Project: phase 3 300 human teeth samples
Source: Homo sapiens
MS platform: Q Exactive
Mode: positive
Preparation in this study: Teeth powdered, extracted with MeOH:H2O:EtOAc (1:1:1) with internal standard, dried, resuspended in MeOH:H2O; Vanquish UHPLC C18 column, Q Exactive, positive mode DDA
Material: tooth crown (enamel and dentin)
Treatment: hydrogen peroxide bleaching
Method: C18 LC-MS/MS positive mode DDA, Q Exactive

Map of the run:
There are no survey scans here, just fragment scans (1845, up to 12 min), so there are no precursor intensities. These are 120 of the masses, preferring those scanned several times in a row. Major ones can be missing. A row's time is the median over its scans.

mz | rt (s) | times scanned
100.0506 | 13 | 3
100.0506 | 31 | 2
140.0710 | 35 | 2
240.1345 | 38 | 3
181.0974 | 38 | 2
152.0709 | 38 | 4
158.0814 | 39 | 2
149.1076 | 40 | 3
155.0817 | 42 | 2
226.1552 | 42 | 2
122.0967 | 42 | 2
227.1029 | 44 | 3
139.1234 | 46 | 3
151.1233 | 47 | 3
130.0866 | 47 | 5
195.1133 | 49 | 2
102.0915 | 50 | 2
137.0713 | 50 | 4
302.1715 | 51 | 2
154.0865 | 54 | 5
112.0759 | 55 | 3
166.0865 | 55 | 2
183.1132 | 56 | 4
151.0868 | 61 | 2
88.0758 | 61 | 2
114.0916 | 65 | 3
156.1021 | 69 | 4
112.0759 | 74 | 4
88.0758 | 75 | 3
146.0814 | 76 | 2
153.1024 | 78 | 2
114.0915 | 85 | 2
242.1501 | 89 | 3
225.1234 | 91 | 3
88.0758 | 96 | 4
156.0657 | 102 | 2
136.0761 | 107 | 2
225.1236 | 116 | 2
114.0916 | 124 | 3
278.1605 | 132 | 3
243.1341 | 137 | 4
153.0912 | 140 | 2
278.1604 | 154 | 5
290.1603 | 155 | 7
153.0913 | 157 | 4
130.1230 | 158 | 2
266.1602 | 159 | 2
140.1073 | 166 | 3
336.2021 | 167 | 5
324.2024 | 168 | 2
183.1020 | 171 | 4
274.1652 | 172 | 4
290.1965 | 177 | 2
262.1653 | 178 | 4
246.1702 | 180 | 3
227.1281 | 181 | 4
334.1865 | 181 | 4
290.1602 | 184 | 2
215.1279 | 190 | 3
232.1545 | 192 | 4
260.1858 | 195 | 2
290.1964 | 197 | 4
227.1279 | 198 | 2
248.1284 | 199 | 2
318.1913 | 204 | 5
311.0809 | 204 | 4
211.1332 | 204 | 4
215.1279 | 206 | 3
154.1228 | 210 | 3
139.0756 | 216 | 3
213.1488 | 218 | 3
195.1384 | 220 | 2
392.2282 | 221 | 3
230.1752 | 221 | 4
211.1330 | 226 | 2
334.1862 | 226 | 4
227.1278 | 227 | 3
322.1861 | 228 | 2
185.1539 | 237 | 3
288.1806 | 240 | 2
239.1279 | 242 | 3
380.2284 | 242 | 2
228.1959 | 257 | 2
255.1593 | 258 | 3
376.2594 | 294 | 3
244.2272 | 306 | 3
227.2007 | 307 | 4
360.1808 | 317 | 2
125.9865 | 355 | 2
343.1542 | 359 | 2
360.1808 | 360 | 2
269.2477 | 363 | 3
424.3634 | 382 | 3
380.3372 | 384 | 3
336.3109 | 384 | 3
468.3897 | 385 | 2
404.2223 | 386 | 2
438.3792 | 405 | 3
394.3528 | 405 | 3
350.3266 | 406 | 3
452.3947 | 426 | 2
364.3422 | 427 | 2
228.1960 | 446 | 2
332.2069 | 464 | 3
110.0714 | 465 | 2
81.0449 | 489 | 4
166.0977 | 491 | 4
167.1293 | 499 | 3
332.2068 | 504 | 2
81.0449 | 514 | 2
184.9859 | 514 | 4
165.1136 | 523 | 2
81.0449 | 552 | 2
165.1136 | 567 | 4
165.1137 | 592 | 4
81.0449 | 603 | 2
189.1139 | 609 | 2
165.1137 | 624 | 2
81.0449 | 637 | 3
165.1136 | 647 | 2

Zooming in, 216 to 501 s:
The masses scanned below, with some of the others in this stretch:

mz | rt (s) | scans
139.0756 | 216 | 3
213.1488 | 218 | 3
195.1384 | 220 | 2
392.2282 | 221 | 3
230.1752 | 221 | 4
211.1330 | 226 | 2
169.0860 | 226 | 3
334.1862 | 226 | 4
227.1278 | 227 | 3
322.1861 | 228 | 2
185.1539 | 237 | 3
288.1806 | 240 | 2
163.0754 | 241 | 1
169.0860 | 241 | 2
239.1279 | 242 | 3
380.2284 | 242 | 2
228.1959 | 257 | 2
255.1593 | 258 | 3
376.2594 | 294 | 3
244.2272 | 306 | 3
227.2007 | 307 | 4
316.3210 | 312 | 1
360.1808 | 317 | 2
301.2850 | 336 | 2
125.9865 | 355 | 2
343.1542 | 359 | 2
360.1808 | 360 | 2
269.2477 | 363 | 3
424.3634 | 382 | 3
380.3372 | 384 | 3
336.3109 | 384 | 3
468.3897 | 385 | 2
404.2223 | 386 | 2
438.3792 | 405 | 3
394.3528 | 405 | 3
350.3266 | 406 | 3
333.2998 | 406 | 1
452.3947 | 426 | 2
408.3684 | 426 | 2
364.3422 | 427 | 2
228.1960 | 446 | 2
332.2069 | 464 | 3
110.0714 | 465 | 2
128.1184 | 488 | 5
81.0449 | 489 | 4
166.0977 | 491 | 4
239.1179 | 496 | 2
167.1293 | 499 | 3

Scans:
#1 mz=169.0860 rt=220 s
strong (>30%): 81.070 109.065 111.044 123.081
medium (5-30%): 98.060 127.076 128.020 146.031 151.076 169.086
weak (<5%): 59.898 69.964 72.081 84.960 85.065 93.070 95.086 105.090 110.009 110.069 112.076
Ion formula C9H13O3+; adduct and structure open. (p = 1.00).
Annotated peaks: 81.070 = C6H9+ (loss of C3H4O3) | 93.070 = C7H9+ (loss of C2H4O3) | 95.086 = C7H11+ (loss of C2H2O3) | 109.065 = C7H9O+ (loss of C2H4O2) | 111.044 = C6H7O2+ (loss of C3H6O) | 123.081 = C8H11O+ (loss of CH2O2) | 127.076 = C7H11O2+ (loss of C2H2O) | 151.076 = C9H11O2+ (loss of H2O) | 169.086 = C9H13O3+ precursor

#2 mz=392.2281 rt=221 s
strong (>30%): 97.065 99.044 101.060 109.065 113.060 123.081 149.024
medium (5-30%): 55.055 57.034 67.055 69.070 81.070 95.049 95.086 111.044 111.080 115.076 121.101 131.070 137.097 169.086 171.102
Ion C18H34NO8+, likely [M+NH4]+ of C18H30O8; structure open. (p = 0.95).
Annotated peaks: 55.055 = C4H7+ | 57.034 = C3H5O+ | 67.055 = C5H7+ | 69.070 = C5H9+ | 81.070 = C6H9+ | 95.049 = C6H7O+ | 95.086 = C7H11+ | 97.065 = C6H9O+ | 99.044 = C5H7O2+ | 101.060 = C5H9O2+ | 109.065 = C7H9O+ | 111.044 = C6H7O2+ | 111.080 = C7H11O+ | 113.060 = C6H9O2+ | 115.076 = C6H11O2+ | 121.101 = C9H13+ | 123.081 = C8H11O+ | 131.070 = C6H11O3+ | 137.097 = C9H13O+ | 149.024 = C8H5O3+ | 169.086 = C9H13O3+ | 171.102 = C9H15O3+
Candidates for C18H30O8 [M+NH4]+, with the chance of each: CC(OCC1CO1)C(OCC1CO1)C(OCC1CO1)C(C)OCC1CO1 (7%) | C(OCC(COCC1CO1)C(COCC1CO1)COCC1CO1)C1CO1 (4%) | not listed (89%)

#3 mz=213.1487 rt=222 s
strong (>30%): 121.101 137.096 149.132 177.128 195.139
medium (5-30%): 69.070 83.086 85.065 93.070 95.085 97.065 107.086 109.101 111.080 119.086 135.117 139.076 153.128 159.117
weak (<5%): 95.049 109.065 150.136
Ion C12H21O3+, likely [M+H]+ of C12H20O3; structure open. (p = 0.93).
Annotated peaks: 69.070 = C5H9+ | 83.086 = C6H11+ | 85.065 = C5H9O+ | 93.070 = C7H9+ | 95.049 = C6H7O+ | 95.085 = C7H11+ | 97.065 = C6H9O+ | 107.086 = C8H11+ | 109.065 = C7H9O+ | 109.101 = C8H13+ | 111.080 = C7H11O+ | 119.086 = C9H11+ | 121.101 = C9H13+ (loss of C3H8O3) | 135.117 = C10H15+ (loss of C2H6O3) | 137.096 = C9H13O+ (loss of C3H8O2) | 139.076 = C8H11O2+ (loss of C4H10O) | 149.132 = C11H17+ (loss of CH2O2 + H2O) | 153.128 = C10H17O+ (loss of C2H4O2) | 159.117 = C12H15+ (loss of 3 H2O) | 177.128 = C12H17O+ (loss of 2 H2O) | 195.139 = C12H19O2+ (loss of H2O)

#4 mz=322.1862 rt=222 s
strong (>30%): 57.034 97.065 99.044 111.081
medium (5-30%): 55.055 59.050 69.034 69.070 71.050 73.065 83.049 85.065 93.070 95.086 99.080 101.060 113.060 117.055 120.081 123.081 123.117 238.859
Ion C14H28NO7+, likely [M+NH4]+ of C14H24O7; structure open. (p = 0.83).
Annotated peaks: 55.055 = C4H7+ | 57.034 = C3H5O+ | 59.050 = C3H7O+ | 69.034 = C4H5O+ | 69.070 = C5H9+ | 71.050 = C4H7O+ | 73.065 = C4H9O+ | 83.049 = C5H7O+ | 85.065 = C5H9O+ | 93.070 = C7H9+ | 95.086 = C7H11+ | 97.065 = C6H9O+ | 99.044 = C5H7O2+ | 99.080 = C6H11O+ | 101.060 = C5H9O2+ | 111.081 = C7H11O+ | 113.060 = C6H9O2+ | 117.055 = C5H9O3+ | 123.081 = C8H11O+ | 123.117 = C9H15+

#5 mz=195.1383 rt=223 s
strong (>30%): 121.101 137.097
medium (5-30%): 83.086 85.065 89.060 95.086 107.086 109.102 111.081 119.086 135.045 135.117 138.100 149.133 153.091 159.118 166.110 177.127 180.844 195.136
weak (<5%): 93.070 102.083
Ion formula C12H19O2+; adduct and structure open. (p = 1.00).
Annotated peaks: 83.086 = C6H11+ | 85.065 = C5H9O+ | 93.070 = C7H9+ | 95.086 = C7H11+ | 107.086 = C8H11+ (loss of C4H8O2) | 109.102 = C8H13+ (loss of C4H6O2) | 111.081 = C7H11O+ (loss of C5H8O) | 119.086 = C9H11+ (loss of C3H8O2) | 121.101 = C9H13+ (loss of C3H6O2) | 135.117 = C10H15+ (loss of C2H4O2) | 137.097 = C9H13O+ (loss of C3H6O) | 149.133 = C11H17+ (loss of CH2O2) | 153.091 = C9H13O2+ (loss of C3H6) | 159.118 = C12H15+ (loss of 2 H2O) | 177.127 = C12H17O+ (loss of H2O)

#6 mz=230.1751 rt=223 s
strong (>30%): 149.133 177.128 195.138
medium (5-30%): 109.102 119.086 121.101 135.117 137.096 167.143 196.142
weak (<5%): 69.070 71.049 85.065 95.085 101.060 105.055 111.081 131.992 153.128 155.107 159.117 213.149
Comes out with scan 3, and together they fit one molecule, C12H20O3, as [M+H]+ there and [M+NH4]+ here. The ion is then C12H24NO3+.
Annotated peaks: 85.065 = C5H9O+ | 95.085 = C7H11+ | 109.102 = C8H13+ | 111.081 = C7H11O+ | 119.086 = C9H11+ | 121.101 = C9H13+ | 135.117 = C10H15+ | 137.096 = C9H13O+ | 149.133 = C11H17+ | 153.128 = C10H17O+ (loss of C2H7NO2) | 155.107 = C9H15O2+ (loss of C3H9NO) | 167.143 = C11H19O+ (loss of CH5NO2) | 177.128 = C12H17O+ (loss of 2 H2O + NH3) | 195.138 = C12H19O2+ (loss of H2O + NH3)

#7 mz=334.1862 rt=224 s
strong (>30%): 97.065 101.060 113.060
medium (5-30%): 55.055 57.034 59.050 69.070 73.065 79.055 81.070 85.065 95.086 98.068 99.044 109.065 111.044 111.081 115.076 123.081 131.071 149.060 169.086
Ion C15H28NO7+, likely [M+NH4]+ of C15H24O7; structure open. (p = 0.90).
Annotated peaks: 55.055 = C4H7+ | 57.034 = C3H5O+ | 59.050 = C3H7O+ | 69.070 = C5H9+ | 73.065 = C4H9O+ | 79.055 = C6H7+ | 81.070 = C6H9+ | 85.065 = C5H9O+ | 95.086 = C7H11+ | 97.065 = C6H9O+ | 99.044 = C5H7O2+ | 101.060 = C5H9O2+ | 109.065 = C7H9O+ | 111.044 = C6H7O2+ | 111.081 = C7H11O+ | 113.060 = C6H9O2+ | 115.076 = C6H11O2+ | 123.081 = C8H11O+ | 131.071 = C6H11O3+ | 149.060 = C9H9O2+ | 169.086 = C9H13O3+
Candidates for C15H24O7 [M+NH4]+, with the chance of each: CC1(C)OCC(C2OC(C)(C)OC2C2OC(C)(C)OC2=O)O1 (11%) | not listed (89%)

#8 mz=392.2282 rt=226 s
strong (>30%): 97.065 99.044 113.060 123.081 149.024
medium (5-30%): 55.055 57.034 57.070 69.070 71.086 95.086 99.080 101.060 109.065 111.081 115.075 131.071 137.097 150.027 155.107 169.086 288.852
Ion C18H34NO8+, likely [M+NH4]+ of C18H30O8; structure open. (p = 0.97).
Annotated peaks: 55.055 = C4H7+ | 57.034 = C3H5O+ | 57.070 = C4H9+ | 69.070 = C5H9+ | 71.086 = C5H11+ | 95.086 = C7H11+ | 97.065 = C6H9O+ | 99.044 = C5H7O2+ | 99.080 = C6H11O+ | 101.060 = C5H9O2+ | 109.065 = C7H9O+ | 111.081 = C7H11O+ | 113.060 = C6H9O2+ | 115.075 = C6H11O2+ | 123.081 = C8H11O+ | 131.071 = C6H11O3+ | 137.097 = C9H13O+ | 149.024 = C8H5O3+ | 155.107 = C9H15O2+ | 169.086 = C9H13O3+

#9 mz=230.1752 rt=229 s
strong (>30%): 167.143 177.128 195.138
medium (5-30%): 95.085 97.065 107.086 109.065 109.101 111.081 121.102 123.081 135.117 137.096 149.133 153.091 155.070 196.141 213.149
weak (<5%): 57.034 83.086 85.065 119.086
Elutes with scan 3, and the two masses fit one molecule, C12H20O3, as [M+H]+ there and [M+NH4]+ here. The ion is then C12H24NO3+.
Annotated peaks: 83.086 = C6H11+ | 85.065 = C5H9O+ | 95.085 = C7H11+ | 97.065 = C6H9O+ | 107.086 = C8H11+ | 109.065 = C7H9O+ | 109.101 = C8H13+ | 111.081 = C7H11O+ | 119.086 = C9H11+ | 121.102 = C9H13+ | 123.081 = C8H11O+ | 135.117 = C10H15+ | 137.096 = C9H13O+ | 149.133 = C11H17+ | 167.143 = C11H19O+ (loss of CH5NO2) | 177.128 = C12H17O+ (loss of 2 H2O + NH3) | 195.138 = C12H19O2+ (loss of H2O + NH3) | 213.149 = C12H21O3+ (loss of NH3)

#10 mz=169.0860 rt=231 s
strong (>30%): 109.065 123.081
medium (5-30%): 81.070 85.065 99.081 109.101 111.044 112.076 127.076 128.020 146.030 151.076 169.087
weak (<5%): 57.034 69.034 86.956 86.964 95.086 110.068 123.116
Ion formula C9H13O3+; adduct and structure open. (p = 1.00).
Annotated peaks: 69.034 = C4H5O+ | 81.070 = C6H9+ (loss of C3H4O3) | 85.065 = C5H9O+ (loss of C4H4O2) | 95.086 = C7H11+ (loss of C2H2O3) | 99.081 = C6H11O+ (loss of C3H2O2) | 109.065 = C7H9O+ (loss of C2H4O2) | 111.044 = C6H7O2+ (loss of C3H6O) | 123.081 = C8H11O+ (loss of CH2O2) | 127.076 = C7H11O2+ (loss of C2H2O) | 151.076 = C9H11O2+ (loss of H2O) | 169.087 = C9H13O3+ precursor

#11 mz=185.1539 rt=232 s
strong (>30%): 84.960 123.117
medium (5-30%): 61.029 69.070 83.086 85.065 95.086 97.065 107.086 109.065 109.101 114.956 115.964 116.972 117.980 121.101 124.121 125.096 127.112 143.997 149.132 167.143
Ion C11H21O2+, likely [M+H]+ of C11H20O2; structure open. (p = 0.95).
Annotated peaks: 61.029 = C2H5O2+ | 69.070 = C5H9+ | 83.086 = C6H11+ | 85.065 = C5H9O+ | 95.086 = C7H11+ (loss of C4H10O2) | 97.065 = C6H9O+ (loss of C5H12O) | 107.086 = C8H11+ | 109.101 = C8H13+ (loss of C3H8O2) | 121.101 = C9H13+ | 123.117 = C9H15+ (loss of C2H6O2) | 125.096 = C8H13O+ (loss of C3H8O) | 127.112 = C8H15O+ (loss of C3H6O) | 149.132 = C11H17+ (loss of 2 H2O) | 167.143 = C11H19O+ (loss of H2O)
Candidates for C11H20O2 [M+H]+, with the chance of each: undecane-2,9-dione, CCC(=O)CCCCCCC(C)=O (10%) | CCC(=O)C1(C)CC(O)CC1(C)C (4%) | not listed (86%)

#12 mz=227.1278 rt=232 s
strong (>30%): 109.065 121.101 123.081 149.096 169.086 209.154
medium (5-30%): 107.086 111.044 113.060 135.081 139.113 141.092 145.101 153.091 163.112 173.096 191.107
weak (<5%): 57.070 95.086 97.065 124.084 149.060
Ion C12H19O4+, likely [M+H]+ of C12H18O4; structure open. (p = 0.99).
Annotated peaks: 57.070 = C4H9+ | 95.086 = C7H11+ | 97.065 = C6H9O+ | 107.086 = C8H11+ | 109.065 = C7H9O+ | 111.044 = C6H7O2+ | 113.060 = C6H9O2+ | 121.101 = C9H13+ | 123.081 = C8H11O+ | 135.081 = C9H11O+ (loss of C3H8O3) | 139.113 = C9H15O+ (loss of C3H4O3) | 141.092 = C8H13O2+ (loss of C4H6O2) | 145.101 = C11H13+ | 149.060 = C9H9O2+ | 149.096 = C10H13O+ (loss of C2H6O3) | 153.091 = C9H13O2+ (loss of C3H6O2) | 163.112 = C11H15O+ (loss of CH2O2 + H2O) | 169.086 = C9H13O3+ (loss of C3H6O) | 173.096 = C12H13O+ (loss of 3 H2O) | 191.107 = C12H15O2+ (loss of 2 H2O)

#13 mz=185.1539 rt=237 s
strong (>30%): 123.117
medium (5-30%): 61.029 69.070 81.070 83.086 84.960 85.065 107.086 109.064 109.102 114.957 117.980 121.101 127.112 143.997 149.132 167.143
Ion C11H21O2+, likely [M+H]+ of C11H20O2; structure open. (p = 0.96).
Annotated peaks: 61.029 = C2H5O2+ | 69.070 = C5H9+ | 81.070 = C6H9+ | 83.086 = C6H11+ | 85.065 = C5H9O+ | 107.086 = C8H11+ | 109.102 = C8H13+ (loss of C3H8O2) | 121.101 = C9H13+ | 123.117 = C9H15+ (loss of C2H6O2) | 127.112 = C8H15O+ (loss of C3H6O) | 149.132 = C11H17+ (loss of 2 H2O) | 167.143 = C11H19O+ (loss of H2O)
Candidates for C11H20O2 [M+H]+, with the chance of each: undecane-2,9-dione, CCC(=O)CCCCCCC(C)=O (10%) | CCC(=O)C1(C)CC(O)CC1(C)C (4%) | not listed (86%)

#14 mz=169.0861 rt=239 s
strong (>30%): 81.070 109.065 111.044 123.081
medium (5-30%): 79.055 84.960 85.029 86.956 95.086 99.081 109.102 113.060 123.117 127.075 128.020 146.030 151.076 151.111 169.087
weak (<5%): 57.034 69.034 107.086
Ion formula C9H13O3+; adduct and structure open. (p = 1.00).
Annotated peaks: 57.034 = C3H5O+ | 79.055 = C6H7+ (loss of C3H6O3) | 81.070 = C6H9+ (loss of C3H4O3) | 85.029 = C4H5O2+ (loss of C5H8O) | 95.086 = C7H11+ (loss of C2H2O3) | 99.081 = C6H11O+ (loss of C3H2O2) | 107.086 = C8H11+ (loss of CH2O3) | 109.065 = C7H9O+ (loss of C2H4O2) | 111.044 = C6H7O2+ (loss of C3H6O) | 113.060 = C6H9O2+ (loss of C3H4O) | 123.081 = C8H11O+ (loss of CH2O2) | 127.075 = C7H11O2+ (loss of C2H2O) | 151.076 = C9H11O2+ (loss of H2O) | 169.087 = C9H13O3+ precursor

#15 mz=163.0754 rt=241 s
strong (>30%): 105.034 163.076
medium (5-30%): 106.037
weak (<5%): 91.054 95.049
Ion formula C10H11O2+; adduct and structure open. (p = 1.00).
Annotated peaks: 105.034 = C7H5O+ (loss of C3H6O) | 163.076 = C10H11O2+ precursor
Candidates, with the chance of each: Allyl benzoate, C=CCOC(=O)c1ccccc1 as [M+H]+ (13%) | Benzoylacetone, CC(=O)CC(=O)c1ccccc1 as [M+H]+ (11%) | 3-hydroxypropyl benzoate, O=C(OCCCO)c1ccccc1 as [M+H-H2O]+ (6%) | not listed (70%)

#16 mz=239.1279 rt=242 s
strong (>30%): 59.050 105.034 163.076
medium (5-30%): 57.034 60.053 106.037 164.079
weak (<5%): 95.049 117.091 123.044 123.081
Ion C13H19O4+, likely [M+H]+ of C13H18O4; structure open. (p = 0.98).
Annotated peaks: 57.034 = C3H5O+ | 59.050 = C3H7O+ | 105.034 = C7H5O+ | 163.076 = C10H11O2+ (loss of C3H8O2)
Candidates for C13H18O4 [M+H]+, with the chance of each: 1-(1-hydroxypropan-2-yloxy)propan-2-yl benzoate, CC(CO)OCC(C)OC(=O)c1ccccc1 (5%) | 3-(3-hydroxypropoxy)propyl benzoate, O=C(OCCCOCCCO)c1ccccc1 (4%) | 1-(2-hydroxypropoxy)propan-2-yl benzoate, CC(O)COCC(C)OC(=O)c1ccccc1 (3%) | not listed (88%)

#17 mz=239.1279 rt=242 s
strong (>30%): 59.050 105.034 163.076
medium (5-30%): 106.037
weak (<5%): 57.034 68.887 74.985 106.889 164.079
Ion C13H19O4+, likely [M+H]+ of C13H18O4; structure open. (p = 0.98).
Annotated peaks: 57.034 = C3H5O+ | 59.050 = C3H7O+ | 105.034 = C7H5O+ | 163.076 = C10H11O2+ (loss of C3H8O2)
Candidates for C13H18O4 [M+H]+, with the chance of each: 1-(1-hydroxypropan-2-yloxy)propan-2-yl benzoate, CC(CO)OCC(C)OC(=O)c1ccccc1 (5%) | 3-(3-hydroxypropoxy)propyl benzoate, O=C(OCCCOCCCO)c1ccccc1 (4%) | 1-(2-hydroxypropoxy)propan-2-yl benzoate, CC(O)COCC(C)OC(=O)c1ccccc1 (3%) | not listed (88%)

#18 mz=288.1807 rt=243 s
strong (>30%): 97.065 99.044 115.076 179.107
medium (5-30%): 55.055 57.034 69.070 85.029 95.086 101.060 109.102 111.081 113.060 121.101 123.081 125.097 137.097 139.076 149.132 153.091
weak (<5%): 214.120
Ion C14H26NO5+, likely [M+NH4]+ of C14H22O5; structure open. (p = 0.98).
Annotated peaks: 55.055 = C4H7+ | 57.034 = C3H5O+ | 69.070 = C5H9+ | 85.029 = C4H5O2+ | 95.086 = C7H11+ | 97.065 = C6H9O+ | 99.044 = C5H7O2+ | 101.060 = C5H9O2+ | 109.102 = C8H13+ | 111.081 = C7H11O+ | 113.060 = C6H9O2+ | 115.076 = C6H11O2+ | 121.101 = C9H13+ | 123.081 = C8H11O+ | 125.097 = C8H13O+ | 137.097 = C9H13O+ | 139.076 = C8H11O2+ | 149.132 = C11H17+ | 153.091 = C9H13O2+ | 179.107 = C11H15O2+

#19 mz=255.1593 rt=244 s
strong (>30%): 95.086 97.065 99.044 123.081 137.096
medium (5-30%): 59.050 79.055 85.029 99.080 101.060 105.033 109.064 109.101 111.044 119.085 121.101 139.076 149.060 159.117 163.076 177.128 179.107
Ion C14H23O4+, likely [M+H]+ of C14H22O4; structure open. (p = 0.93).
Annotated peaks: 59.050 = C3H7O+ | 79.055 = C6H7+ | 85.029 = C4H5O2+ | 95.086 = C7H11+ | 97.065 = C6H9O+ | 99.044 = C5H7O2+ | 99.080 = C6H11O+ | 101.060 = C5H9O2+ | 105.033 = C7H5O+ | 109.064 = C7H9O+ | 109.101 = C8H13+ | 111.044 = C6H7O2+ | 119.085 = C9H11+ | 121.101 = C9H13+ | 123.081 = C8H11O+ | 137.096 = C9H13O+ | 139.076 = C8H11O2+ | 159.117 = C12H15+ | 177.128 = C12H17O+ (loss of C2H6O3) | 179.107 = C11H15O2+ (loss of C3H8O2)

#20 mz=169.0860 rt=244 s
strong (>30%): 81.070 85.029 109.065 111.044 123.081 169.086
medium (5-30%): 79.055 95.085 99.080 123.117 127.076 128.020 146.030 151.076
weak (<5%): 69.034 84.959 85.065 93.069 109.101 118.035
Ion formula C9H13O3+; adduct and structure open. (p = 1.00).
Annotated peaks: 69.034 = C4H5O+ | 79.055 = C6H7+ (loss of C3H6O3) | 81.070 = C6H9+ (loss of C3H4O3) | 85.029 = C4H5O2+ (loss of C5H8O) | 95.085 = C7H11+ (loss of C2H2O3) | 99.080 = C6H11O+ (loss of C3H2O2) | 109.065 = C7H9O+ (loss of C2H4O2) | 111.044 = C6H7O2+ (loss of C3H6O) | 123.081 = C8H11O+ (loss of CH2O2) | 127.076 = C7H11O2+ (loss of C2H2O) | 151.076 = C9H11O2+ (loss of H2O) | 169.086 = C9H13O3+ precursor

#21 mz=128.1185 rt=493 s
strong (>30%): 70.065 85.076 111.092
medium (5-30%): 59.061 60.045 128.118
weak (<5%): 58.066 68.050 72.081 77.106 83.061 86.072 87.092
Ion formula C6H14N3+; adduct and structure open. (p = 1.00).
Annotated peaks: 59.061 = C2H7N2+ (loss of C4H7N) | 70.065 = C4H8N+ (loss of C2H6N2) | 83.061 = C4H7N2+ (loss of C2H7N) | 85.076 = C4H9N2+ (loss of C2H5N) | 111.092 = C6H11N2+ (loss of NH3) | 128.118 = C6H14N3+ precursor
Candidates for C6H13N3 [M+H]+, with the chance of each: 2-(2-methyl-4,5-dihydroimidazol-1-yl)ethanamine, CC1=NCCN1CCN (10%) | not listed (90%)

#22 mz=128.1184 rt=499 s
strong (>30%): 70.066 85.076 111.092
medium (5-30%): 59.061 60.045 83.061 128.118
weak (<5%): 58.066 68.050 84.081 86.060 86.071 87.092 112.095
Ion formula C6H14N3+; adduct and structure open. (p = 1.00).
Annotated peaks: 59.061 = C2H7N2+ (loss of C4H7N) | 70.066 = C4H8N+ (loss of C2H6N2) | 83.061 = C4H7N2+ (loss of C2H7N) | 85.076 = C4H9N2+ (loss of C2H5N) | 111.092 = C6H11N2+ (loss of NH3) | 128.118 = C6H14N3+ precursor
Candidates for C6H13N3 [M+H]+, with the chance of each: 2-(2-methyl-4,5-dihydroimidazol-1-yl)ethanamine, CC1=NCCN1CCN (10%) | not listed (90%)

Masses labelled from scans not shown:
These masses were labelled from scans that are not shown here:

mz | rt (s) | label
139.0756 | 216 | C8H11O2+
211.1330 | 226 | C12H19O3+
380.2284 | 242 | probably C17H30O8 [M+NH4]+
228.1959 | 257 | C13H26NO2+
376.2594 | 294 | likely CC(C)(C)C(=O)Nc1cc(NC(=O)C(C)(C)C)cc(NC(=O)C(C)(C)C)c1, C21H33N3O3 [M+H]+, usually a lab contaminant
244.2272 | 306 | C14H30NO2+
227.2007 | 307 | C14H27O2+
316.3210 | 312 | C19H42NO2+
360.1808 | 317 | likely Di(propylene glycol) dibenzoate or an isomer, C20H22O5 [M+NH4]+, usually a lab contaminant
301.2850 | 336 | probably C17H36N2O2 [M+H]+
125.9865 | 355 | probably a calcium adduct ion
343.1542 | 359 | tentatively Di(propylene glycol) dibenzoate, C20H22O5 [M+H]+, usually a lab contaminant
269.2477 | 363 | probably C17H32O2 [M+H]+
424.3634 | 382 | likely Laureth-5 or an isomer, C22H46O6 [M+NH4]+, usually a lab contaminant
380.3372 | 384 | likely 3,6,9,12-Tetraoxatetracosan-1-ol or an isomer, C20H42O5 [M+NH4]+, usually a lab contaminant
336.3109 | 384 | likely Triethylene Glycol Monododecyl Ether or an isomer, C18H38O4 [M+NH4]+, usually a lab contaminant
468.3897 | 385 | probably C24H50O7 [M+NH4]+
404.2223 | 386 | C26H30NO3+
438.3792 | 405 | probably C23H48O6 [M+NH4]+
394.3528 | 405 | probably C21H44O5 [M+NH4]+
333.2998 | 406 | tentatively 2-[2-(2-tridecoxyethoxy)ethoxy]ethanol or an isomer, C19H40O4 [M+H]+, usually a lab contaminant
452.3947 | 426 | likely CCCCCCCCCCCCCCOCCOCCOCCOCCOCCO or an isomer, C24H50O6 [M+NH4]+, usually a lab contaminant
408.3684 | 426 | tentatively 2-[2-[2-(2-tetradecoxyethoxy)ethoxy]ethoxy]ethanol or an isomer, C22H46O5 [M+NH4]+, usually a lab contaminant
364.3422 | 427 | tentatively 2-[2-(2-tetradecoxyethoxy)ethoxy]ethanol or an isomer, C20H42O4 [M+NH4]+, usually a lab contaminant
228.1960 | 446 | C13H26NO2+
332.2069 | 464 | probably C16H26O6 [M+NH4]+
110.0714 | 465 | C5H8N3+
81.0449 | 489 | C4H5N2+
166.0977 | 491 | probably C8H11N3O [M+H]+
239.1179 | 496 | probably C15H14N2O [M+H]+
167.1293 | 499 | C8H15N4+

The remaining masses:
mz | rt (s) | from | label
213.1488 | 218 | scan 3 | probably C12H20O3 [M+H]+
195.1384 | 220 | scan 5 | C12H19O2+
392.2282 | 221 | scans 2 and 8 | probably C18H30O8 [M+NH4]+
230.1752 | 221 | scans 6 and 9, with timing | probably [M+NH4]+ of the molecule that gives 213.1488 (C12H20O3)
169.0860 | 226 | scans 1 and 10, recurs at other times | C9H13O3+ (perhaps background, or a peak's tail)
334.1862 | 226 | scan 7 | probably C15H24O7 [M+NH4]+
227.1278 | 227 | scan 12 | probably C12H18O4 [M+H]+
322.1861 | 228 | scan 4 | probably C14H24O7 [M+NH4]+
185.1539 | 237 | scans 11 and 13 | probably C11H20O2 [M+H]+
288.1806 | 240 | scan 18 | probably C14H22O5 [M+NH4]+
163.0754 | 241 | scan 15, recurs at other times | C10H11O2+ (perhaps background, or a peak's tail)
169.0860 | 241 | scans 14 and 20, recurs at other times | C9H13O3+ (perhaps background, or a peak's tail)
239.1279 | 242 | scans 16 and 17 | probably C13H18O4 [M+H]+
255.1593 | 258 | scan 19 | probably C14H22O4 [M+H]+
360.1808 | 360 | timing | probably [M+NH4]+ of the molecule that gives 343.1542 (tentatively Di(propylene glycol) dibenzoate), usually a lab contaminant
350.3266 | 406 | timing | probably [M+NH4]+ of the molecule that gives 333.2998 (tentatively 2-[2-(2-tridecoxyethoxy)ethoxy]ethanol or an isomer), usually a lab contaminant
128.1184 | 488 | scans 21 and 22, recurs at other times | C6H14N3+ (perhaps background, or a peak's tail)

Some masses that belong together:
- At 218 s, 2 masses probably come from one molecule, C12H20O3: 213.1488 [M+H]+ and 230.1752 [M+NH4]+.
- At 359 s, 2 masses probably come from one molecule, tentatively Di(propylene glycol) dibenzoate (C20H22O5), usually a lab contaminant: 343.1542 [M+H]+ and 360.1808 [M+NH4]+.
- At 406 s, 2 masses probably come from one molecule, tentatively 2-[2-(2-tridecoxyethoxy)ethoxy]ethanol or an isomer (C19H40O4), usually a lab contaminant: 333.2998 [M+H]+ and 350.3266 [M+NH4]+.